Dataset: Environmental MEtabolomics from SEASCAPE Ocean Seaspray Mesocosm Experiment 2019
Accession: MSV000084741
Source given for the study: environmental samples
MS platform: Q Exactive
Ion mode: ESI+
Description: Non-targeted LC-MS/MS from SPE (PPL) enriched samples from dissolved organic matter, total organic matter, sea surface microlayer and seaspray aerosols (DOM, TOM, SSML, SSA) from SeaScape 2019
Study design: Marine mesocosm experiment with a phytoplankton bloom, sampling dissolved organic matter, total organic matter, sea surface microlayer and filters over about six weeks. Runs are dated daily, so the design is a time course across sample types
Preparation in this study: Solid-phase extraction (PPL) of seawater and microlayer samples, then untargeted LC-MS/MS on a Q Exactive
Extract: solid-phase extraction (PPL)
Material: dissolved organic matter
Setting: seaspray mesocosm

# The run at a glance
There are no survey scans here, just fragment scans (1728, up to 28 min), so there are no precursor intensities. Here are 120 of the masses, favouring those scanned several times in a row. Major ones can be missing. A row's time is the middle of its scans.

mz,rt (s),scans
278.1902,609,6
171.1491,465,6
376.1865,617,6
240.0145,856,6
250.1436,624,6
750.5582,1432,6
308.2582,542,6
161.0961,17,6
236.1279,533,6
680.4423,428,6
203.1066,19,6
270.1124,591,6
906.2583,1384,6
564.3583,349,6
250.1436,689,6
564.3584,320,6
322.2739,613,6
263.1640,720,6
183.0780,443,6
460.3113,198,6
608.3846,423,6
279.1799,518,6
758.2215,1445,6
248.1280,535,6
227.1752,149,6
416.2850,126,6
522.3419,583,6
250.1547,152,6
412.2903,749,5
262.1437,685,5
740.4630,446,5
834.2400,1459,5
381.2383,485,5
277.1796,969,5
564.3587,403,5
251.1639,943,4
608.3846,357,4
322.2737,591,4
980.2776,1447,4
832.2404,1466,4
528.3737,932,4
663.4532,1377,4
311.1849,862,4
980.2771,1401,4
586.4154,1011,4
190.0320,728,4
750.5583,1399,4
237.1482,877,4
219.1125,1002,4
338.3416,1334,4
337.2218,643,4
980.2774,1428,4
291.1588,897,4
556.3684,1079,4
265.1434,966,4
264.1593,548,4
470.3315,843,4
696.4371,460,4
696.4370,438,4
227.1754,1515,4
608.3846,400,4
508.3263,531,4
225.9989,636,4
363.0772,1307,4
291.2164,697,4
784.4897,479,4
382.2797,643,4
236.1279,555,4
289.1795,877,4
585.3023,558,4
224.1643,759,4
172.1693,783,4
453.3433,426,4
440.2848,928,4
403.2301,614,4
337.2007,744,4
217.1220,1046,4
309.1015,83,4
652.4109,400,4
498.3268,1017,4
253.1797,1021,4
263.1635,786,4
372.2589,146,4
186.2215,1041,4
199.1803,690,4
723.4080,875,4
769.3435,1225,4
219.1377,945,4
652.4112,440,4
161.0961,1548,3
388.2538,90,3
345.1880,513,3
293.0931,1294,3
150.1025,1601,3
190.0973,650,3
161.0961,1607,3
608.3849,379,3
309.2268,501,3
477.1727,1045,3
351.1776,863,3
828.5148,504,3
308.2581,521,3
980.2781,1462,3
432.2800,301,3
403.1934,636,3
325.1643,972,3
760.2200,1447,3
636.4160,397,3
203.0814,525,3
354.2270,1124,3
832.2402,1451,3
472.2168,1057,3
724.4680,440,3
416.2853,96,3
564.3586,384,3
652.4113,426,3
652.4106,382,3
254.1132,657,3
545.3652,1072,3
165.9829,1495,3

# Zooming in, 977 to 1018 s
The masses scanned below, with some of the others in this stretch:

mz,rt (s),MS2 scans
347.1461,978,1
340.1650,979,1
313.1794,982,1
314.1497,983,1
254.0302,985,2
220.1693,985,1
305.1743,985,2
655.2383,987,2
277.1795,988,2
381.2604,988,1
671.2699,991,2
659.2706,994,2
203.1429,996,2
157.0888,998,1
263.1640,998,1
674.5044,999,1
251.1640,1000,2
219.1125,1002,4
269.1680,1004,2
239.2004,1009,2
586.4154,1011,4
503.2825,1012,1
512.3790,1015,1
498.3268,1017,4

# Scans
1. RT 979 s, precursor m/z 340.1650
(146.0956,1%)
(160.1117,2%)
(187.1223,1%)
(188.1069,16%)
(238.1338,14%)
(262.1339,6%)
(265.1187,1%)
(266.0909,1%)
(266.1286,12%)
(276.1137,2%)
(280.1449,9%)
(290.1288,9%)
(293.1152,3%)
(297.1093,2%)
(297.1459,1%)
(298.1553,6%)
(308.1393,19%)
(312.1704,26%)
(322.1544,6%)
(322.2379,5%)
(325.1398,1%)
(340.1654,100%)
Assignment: C19H22N3O3+; most likely C19H21N3O3 as [M+H]+. No structure assigned.
Annotated peaks: 146.0956: C10H12N+; 160.1117: C11H14N+; 187.1223: C12H15N2+; 188.1069: C12H14NO+; 238.1338: C15H16N3+; 262.1339: C17H16N3+; 266.1286: C16H16N3O+; 280.1449: C17H18N3O+; 290.1288: C18H16N3O+; 293.1152: C17H15N3O2+•; 298.1553: C17H20N3O2+; 308.1393: C18H18N3O2+; 312.1704: C18H22N3O2+; 322.1544: C19H20N3O2+; 340.1654: precursor

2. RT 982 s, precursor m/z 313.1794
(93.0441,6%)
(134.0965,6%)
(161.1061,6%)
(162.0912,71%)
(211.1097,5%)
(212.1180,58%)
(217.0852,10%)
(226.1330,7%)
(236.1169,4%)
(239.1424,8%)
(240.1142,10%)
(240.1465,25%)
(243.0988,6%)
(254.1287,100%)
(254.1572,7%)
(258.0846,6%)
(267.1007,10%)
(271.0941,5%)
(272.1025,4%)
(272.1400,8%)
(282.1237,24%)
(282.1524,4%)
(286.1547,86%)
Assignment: The ion is C20H25O3+. A better scan would help confirm this.

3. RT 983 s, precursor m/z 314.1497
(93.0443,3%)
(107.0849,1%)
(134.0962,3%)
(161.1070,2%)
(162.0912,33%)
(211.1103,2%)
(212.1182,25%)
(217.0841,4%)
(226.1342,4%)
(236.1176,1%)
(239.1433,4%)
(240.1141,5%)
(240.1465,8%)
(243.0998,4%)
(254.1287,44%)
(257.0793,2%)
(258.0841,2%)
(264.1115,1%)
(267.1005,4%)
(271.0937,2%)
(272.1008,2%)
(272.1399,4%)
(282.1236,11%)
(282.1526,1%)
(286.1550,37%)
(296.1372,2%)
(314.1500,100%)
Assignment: C17H20N3O3+; most likely C17H19N3O3 as [M+H]+. No structure assigned.
Annotated peaks: 93.0443: C5H5N2+; 134.0962: C9H12N+; 161.1070: C10H13N2+; 162.0912: C10H12NO+; 212.1182: C13H14N3+; 226.1342: C14H16N3+; 240.1141: C16H16O2+•; 254.1287: C15H16N3O+; 282.1236: C16H16N3O2+; 286.1550: C16H20N3O2+; 314.1500: precursor

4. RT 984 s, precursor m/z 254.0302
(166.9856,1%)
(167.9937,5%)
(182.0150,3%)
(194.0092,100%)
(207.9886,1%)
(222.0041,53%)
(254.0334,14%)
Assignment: [M+H]+ of C11H11NO2S2; best candidate, uncertain: methyl 2-(1,3-benzothiazol-2-ylsulfanyl)propanoate, COC(=O)C(C)Sc1nc2ccccc2s1. Class: Benzothiazoles.
Chance of each structure for C11H11NO2S2 [M+H]+: methyl 2-(1,3-benzothiazol-2-ylsulfanyl)propanoate, COC(=O)C(C)Sc1nc2ccccc2s1 0.50; none of these 0.50
Annotated peaks: 167.9937: C7H6NS2+; 194.0092: C9H8NS2+; 222.0041: C10H8NOS2+

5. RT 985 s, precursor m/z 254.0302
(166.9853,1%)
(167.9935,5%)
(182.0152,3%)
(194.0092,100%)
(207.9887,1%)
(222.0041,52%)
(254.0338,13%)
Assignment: [M+H]+ of C11H11NO2S2; best candidate, uncertain: methyl 2-(1,3-benzothiazol-2-ylsulfanyl)propanoate, COC(=O)C(C)Sc1nc2ccccc2s1. Class: Benzothiazoles.
Chance of each structure for C11H11NO2S2 [M+H]+: methyl 2-(1,3-benzothiazol-2-ylsulfanyl)propanoate, COC(=O)C(C)Sc1nc2ccccc2s1 0.50; none of these 0.50
Annotated peaks: 167.9935: C7H6NS2+; 194.0092: C9H8NS2+; 222.0041: C10H8NOS2+

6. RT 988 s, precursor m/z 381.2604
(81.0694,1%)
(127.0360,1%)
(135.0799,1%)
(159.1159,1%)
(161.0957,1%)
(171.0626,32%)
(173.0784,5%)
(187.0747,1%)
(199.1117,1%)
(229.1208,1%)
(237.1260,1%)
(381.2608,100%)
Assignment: Best ion formula, uncertain: C20H38NaO5+.
Annotated peaks: 171.0626: C6H12NaO4+; 173.0784: C6H14NaO4+; 381.2608: precursor

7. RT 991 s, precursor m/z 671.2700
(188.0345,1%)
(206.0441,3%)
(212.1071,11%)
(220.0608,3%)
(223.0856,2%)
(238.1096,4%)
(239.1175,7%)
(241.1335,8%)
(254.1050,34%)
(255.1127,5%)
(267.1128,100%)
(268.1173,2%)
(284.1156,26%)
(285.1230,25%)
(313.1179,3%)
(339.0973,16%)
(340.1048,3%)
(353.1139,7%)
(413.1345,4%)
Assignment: Best ion formula, uncertain: C36H39N4O9+.
Annotated peaks: 212.1071: C14H14NO+; 239.1175: C15H15N2O+; 241.1335: C15H17N2O+; 254.1050: C15H14N2O2+•; 255.1127: C15H15N2O2+; 267.1128: C16H15N2O2+; 284.1156: C16H16N2O3+•; 285.1230: C16H17N2O3+; 339.0973: C18H15N2O5+; 413.1345: C21H21N2O7+

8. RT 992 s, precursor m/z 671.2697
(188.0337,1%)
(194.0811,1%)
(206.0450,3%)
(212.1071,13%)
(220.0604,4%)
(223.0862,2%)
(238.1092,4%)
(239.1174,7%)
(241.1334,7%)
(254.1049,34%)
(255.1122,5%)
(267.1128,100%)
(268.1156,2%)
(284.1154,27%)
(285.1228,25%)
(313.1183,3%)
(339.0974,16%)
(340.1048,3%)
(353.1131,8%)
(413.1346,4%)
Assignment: Best ion formula, uncertain: C36H39N4O9+.
Annotated peaks: 212.1071: C14H14NO+; 239.1174: C15H15N2O+; 241.1334: C15H17N2O+; 254.1049: C15H14N2O2+•; 255.1122: C15H15N2O2+; 267.1128: C16H15N2O2+; 284.1154: C16H16N2O3+•; 285.1228: C16H17N2O3+; 339.0974: C18H15N2O5+; 353.1131: C19H17N2O5+

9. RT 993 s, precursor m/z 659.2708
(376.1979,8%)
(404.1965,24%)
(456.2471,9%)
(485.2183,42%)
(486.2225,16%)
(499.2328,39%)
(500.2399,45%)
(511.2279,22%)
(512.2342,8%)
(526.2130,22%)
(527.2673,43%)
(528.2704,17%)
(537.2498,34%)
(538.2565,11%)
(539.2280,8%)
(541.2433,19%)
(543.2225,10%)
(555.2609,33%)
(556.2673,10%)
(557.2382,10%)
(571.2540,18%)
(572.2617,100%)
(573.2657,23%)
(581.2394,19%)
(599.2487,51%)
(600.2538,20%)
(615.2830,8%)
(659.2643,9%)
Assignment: C35H39N4O9+; most likely C35H38N4O9 as [M+H]+. No structure assigned.
Annotated peaks: 404.1965: C24H26N3O3+; 456.2471: C25H34N3O5+; 485.2183: C28H29N4O4+; 526.2130: C34H28N3O3+; 527.2673: C33H37NO5+•; 537.2498: C32H33N4O4+; 543.2225: C30H31N4O6+; 557.2382: C31H33N4O6+; 571.2540: C32H35N4O6+; 581.2394: C33H33N4O6+; 599.2487: C33H35N4O7+; 659.2643: precursor

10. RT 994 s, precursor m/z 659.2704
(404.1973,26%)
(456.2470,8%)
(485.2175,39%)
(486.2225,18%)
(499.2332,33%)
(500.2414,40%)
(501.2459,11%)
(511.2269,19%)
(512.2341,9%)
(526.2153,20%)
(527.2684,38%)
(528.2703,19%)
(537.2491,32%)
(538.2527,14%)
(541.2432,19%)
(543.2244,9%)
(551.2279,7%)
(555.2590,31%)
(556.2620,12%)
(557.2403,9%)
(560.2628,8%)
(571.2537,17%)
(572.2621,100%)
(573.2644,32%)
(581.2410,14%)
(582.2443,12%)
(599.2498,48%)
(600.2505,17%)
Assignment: C35H39N4O9+; most likely C35H38N4O9 as [M+H]+. No structure assigned.
Annotated peaks: 500.2414: C31H34NO5+; 537.2491: C32H33N4O4+; 560.2628: C33H38NO7+; 571.2537: C32H35N4O6+; 582.2443: C30H36N3O9+; 599.2498: C33H35N4O7+

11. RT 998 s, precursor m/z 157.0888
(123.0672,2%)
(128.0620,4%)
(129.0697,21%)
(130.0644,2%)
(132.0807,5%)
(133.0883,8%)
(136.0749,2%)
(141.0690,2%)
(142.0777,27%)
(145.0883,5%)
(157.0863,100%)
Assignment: Small ions: 130.0644 C9H8N+, 129.0697 C10H9+.

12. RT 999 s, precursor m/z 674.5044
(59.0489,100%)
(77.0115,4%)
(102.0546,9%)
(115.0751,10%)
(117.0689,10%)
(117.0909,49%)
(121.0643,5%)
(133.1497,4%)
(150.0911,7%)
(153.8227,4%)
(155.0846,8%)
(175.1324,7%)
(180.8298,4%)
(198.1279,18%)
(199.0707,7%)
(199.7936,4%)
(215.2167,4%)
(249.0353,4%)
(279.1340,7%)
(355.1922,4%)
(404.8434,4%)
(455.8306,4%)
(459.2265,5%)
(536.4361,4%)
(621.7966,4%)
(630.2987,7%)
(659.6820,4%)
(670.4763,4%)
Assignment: Likely PPG (11), CC(O)COC(C)COC(C)COC(C)COC(C)COC(C)COC(C)COC(C)COC(C)COC(C)COC(C)CO (C33H68O12, [M+NH4]+). Class: Organooxygen compounds.
Chance of each structure for C33H68O12 [M+NH4]+: PPG (11), CC(O)COC(C)COC(C)COC(C)COC(C)COC(C)COC(C)COC(C)COC(C)COC(C)COC(C)CO 0.83; none of these 0.17
Annotated peaks: 59.0489: C3H7O+; 115.0751: C6H11O2+; 117.0689: C9H9+; 117.0909: C6H13O2+; 121.0643: C8H9O+; 150.0911: C9H12NO+; 155.0846: C12H11+; 175.1324: C9H19O3+; 198.1279: C14H16N+

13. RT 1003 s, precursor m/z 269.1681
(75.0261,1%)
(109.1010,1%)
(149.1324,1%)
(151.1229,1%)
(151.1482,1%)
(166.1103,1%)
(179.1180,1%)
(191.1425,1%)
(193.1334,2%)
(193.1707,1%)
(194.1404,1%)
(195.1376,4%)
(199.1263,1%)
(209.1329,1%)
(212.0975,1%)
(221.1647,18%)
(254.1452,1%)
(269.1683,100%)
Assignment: Best ion formula, uncertain: C14H25N2OS+.
Annotated peaks: 75.0261: C3H7S+; 193.1334: C11H17N2O+; 199.1263: C10H19N2S+; 221.1647: C13H21N2O+; 269.1683: precursor

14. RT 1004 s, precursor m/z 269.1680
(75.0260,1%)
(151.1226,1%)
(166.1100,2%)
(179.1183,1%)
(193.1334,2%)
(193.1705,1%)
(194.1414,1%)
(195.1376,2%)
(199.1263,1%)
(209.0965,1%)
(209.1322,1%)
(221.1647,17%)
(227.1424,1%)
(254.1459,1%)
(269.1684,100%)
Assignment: Best ion formula, uncertain: C14H25N2OS+.
Annotated peaks: 75.0260: C3H7S+; 151.1226: C9H15N2+; 193.1334: C11H17N2O+; 193.1705: C12H21N2+; 199.1263: C10H19N2S+; 221.1647: C13H21N2O+; 269.1684: precursor

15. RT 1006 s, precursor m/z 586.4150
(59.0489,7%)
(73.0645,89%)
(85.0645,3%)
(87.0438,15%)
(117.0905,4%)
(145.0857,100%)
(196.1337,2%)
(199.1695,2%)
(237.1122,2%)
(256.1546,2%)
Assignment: C28H60NO11+; most likely C28H56O11 as [M+NH4]+. No structure assigned.
Annotated peaks: 59.0489: C3H7O+; 73.0645: C4H9O+; 87.0438: C4H7O2+; 145.0857: C7H13O3+

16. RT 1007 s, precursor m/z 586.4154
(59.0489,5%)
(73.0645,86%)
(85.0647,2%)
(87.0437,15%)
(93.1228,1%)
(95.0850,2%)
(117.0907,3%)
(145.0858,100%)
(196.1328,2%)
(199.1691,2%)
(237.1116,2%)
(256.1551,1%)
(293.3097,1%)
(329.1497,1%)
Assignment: C28H60NO11+; most likely C28H56O11 as [M+NH4]+. No structure assigned.
Annotated peaks: 59.0489: C3H7O+; 73.0645: C4H9O+; 87.0437: C4H7O2+; 145.0858: C7H13O3+

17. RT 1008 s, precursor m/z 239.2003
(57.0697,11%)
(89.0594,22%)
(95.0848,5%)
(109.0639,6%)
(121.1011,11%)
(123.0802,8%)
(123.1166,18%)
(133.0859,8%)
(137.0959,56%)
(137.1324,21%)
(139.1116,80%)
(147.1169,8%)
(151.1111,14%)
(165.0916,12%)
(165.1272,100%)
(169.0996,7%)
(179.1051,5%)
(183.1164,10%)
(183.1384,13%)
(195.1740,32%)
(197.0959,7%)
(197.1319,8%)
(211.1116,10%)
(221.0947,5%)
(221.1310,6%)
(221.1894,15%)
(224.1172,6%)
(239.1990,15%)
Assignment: The ion is C15H27O2+.
Annotated peaks: 57.0697: C4H9+; 95.0848: C7H11+; 109.0639: C7H9O+; 121.1011: C9H13+; 123.0802: C8H11O+; 123.1166: C9H15+; 137.0959: C9H13O+; 137.1324: C10H17+; 139.1116: C9H15O+; 151.1111: C10H15O+; 165.1272: C11H17O+; 183.1384: C11H19O2+; 195.1740: C13H23O+; 221.1894: C15H25O+; 239.1990: precursor

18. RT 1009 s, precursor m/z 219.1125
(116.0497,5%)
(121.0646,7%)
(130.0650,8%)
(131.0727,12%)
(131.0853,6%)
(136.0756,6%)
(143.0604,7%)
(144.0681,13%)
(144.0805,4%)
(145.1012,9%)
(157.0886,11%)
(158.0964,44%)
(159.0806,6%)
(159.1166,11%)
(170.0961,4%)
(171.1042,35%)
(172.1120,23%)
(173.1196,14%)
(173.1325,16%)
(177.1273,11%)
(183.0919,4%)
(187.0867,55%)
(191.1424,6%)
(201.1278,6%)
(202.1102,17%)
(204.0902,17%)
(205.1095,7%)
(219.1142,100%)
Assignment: Neutral losses: CH4O to 187.0867. Tentative formulas, best first: C12H15N2O2+ 0.81. The first would be C12H14N2O2 as [M+H]+. Assuming C12H15N2O2+: assigned product ions: 187.0867 C11H11N2O+, 183.0919 C12H11N2+, 159.0806 C11H11O+, 158.0964 C11H12N+, 145.1012 C11H13+, 144.0805 C10H10N+, 143.0604 C9H7N2+, 136.0756 C8H10NO+, 131.0853 C10H11+, 130.0650 C9H8N+, 121.0646 C8H9O+, 116.0497 C8H6N+.

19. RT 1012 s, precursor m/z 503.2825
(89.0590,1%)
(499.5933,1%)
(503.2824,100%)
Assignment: C23H44NaO10+; most likely C23H44O10 as [M+Na]+. No structure assigned. Another ion of the same compound would help confirm this.
Annotated peaks: 89.0590: C4H9O2+; 503.2824: precursor

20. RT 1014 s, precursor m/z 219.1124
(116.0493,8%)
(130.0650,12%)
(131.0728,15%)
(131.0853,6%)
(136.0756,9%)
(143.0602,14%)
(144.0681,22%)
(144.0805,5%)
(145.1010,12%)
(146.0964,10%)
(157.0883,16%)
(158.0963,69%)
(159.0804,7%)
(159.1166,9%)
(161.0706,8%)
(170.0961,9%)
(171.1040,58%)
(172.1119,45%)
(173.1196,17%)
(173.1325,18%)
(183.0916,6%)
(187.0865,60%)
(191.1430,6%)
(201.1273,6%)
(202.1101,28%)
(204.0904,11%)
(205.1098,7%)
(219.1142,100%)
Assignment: Neutral losses: CH4O to 187.0865. Tentative formulas, best first: C12H15N2O2+ 0.85. The first would be C12H14N2O2 as [M+H]+. Assuming C12H15N2O2+: peaks explained: 187.0865 C11H11N2O+, 183.0916 C12H11N2+, 161.0706 C9H9N2O+, 159.0804 C11H11O+, 158.0963 C11H12N+, 146.0964 C10H12N+, 145.1010 C11H13+, 144.0805 C10H10N+, 143.0602 C9H7N2+, 136.0756 C8H10NO+, 131.0853 C10H11+, 130.0650 C9H8N+, 116.0493 C8H6N+.

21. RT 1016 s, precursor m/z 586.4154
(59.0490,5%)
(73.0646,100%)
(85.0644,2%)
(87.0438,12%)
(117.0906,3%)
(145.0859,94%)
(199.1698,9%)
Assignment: C28H60NO11+; most likely C28H56O11 as [M+NH4]+. No structure assigned.
Annotated peaks: 59.0490: C3H7O+; 73.0646: C4H9O+; 87.0438: C4H7O2+; 145.0859: C7H13O3+; 199.1698: C12H23O2+

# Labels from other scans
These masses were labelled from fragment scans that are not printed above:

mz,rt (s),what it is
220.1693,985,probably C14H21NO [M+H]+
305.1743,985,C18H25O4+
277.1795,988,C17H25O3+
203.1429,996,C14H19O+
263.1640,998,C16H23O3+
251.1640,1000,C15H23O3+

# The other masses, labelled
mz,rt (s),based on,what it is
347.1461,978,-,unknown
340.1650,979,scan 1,probably C19H21N3O3 [M+H]+
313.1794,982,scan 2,probably C20H25O3+
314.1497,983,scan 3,probably C17H19N3O3 [M+H]+
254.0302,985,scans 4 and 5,"tentatively methyl 2-(1,3-benzothiazol-2-ylsulfanyl)propanoate, C11H11NO2S2 [M+H]+"
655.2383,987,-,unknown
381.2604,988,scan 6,tentatively C20H38NaO5+
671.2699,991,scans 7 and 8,tentatively C36H39N4O9+
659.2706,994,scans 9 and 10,probably C35H38N4O9 [M+H]+
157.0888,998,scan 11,unknown
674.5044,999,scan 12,"likely PPG (11), C33H68O12 [M+NH4]+, usually a lab contaminant"
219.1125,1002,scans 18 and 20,unknown
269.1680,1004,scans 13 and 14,tentatively C14H25N2OS+
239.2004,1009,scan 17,C15H27O2+
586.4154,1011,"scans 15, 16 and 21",probably C28H56O11 [M+NH4]+
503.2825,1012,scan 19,probably C23H44O10 [M+Na]+
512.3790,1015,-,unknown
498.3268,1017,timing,probably [M+NH4]+ of the molecule that gives 503.2825 (C23H44O10)

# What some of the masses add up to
- At 1012 s, 2 masses probably come from one molecule, C23H44O10: 503.2825 [M+Na]+ and 498.3268 [M+NH4]+.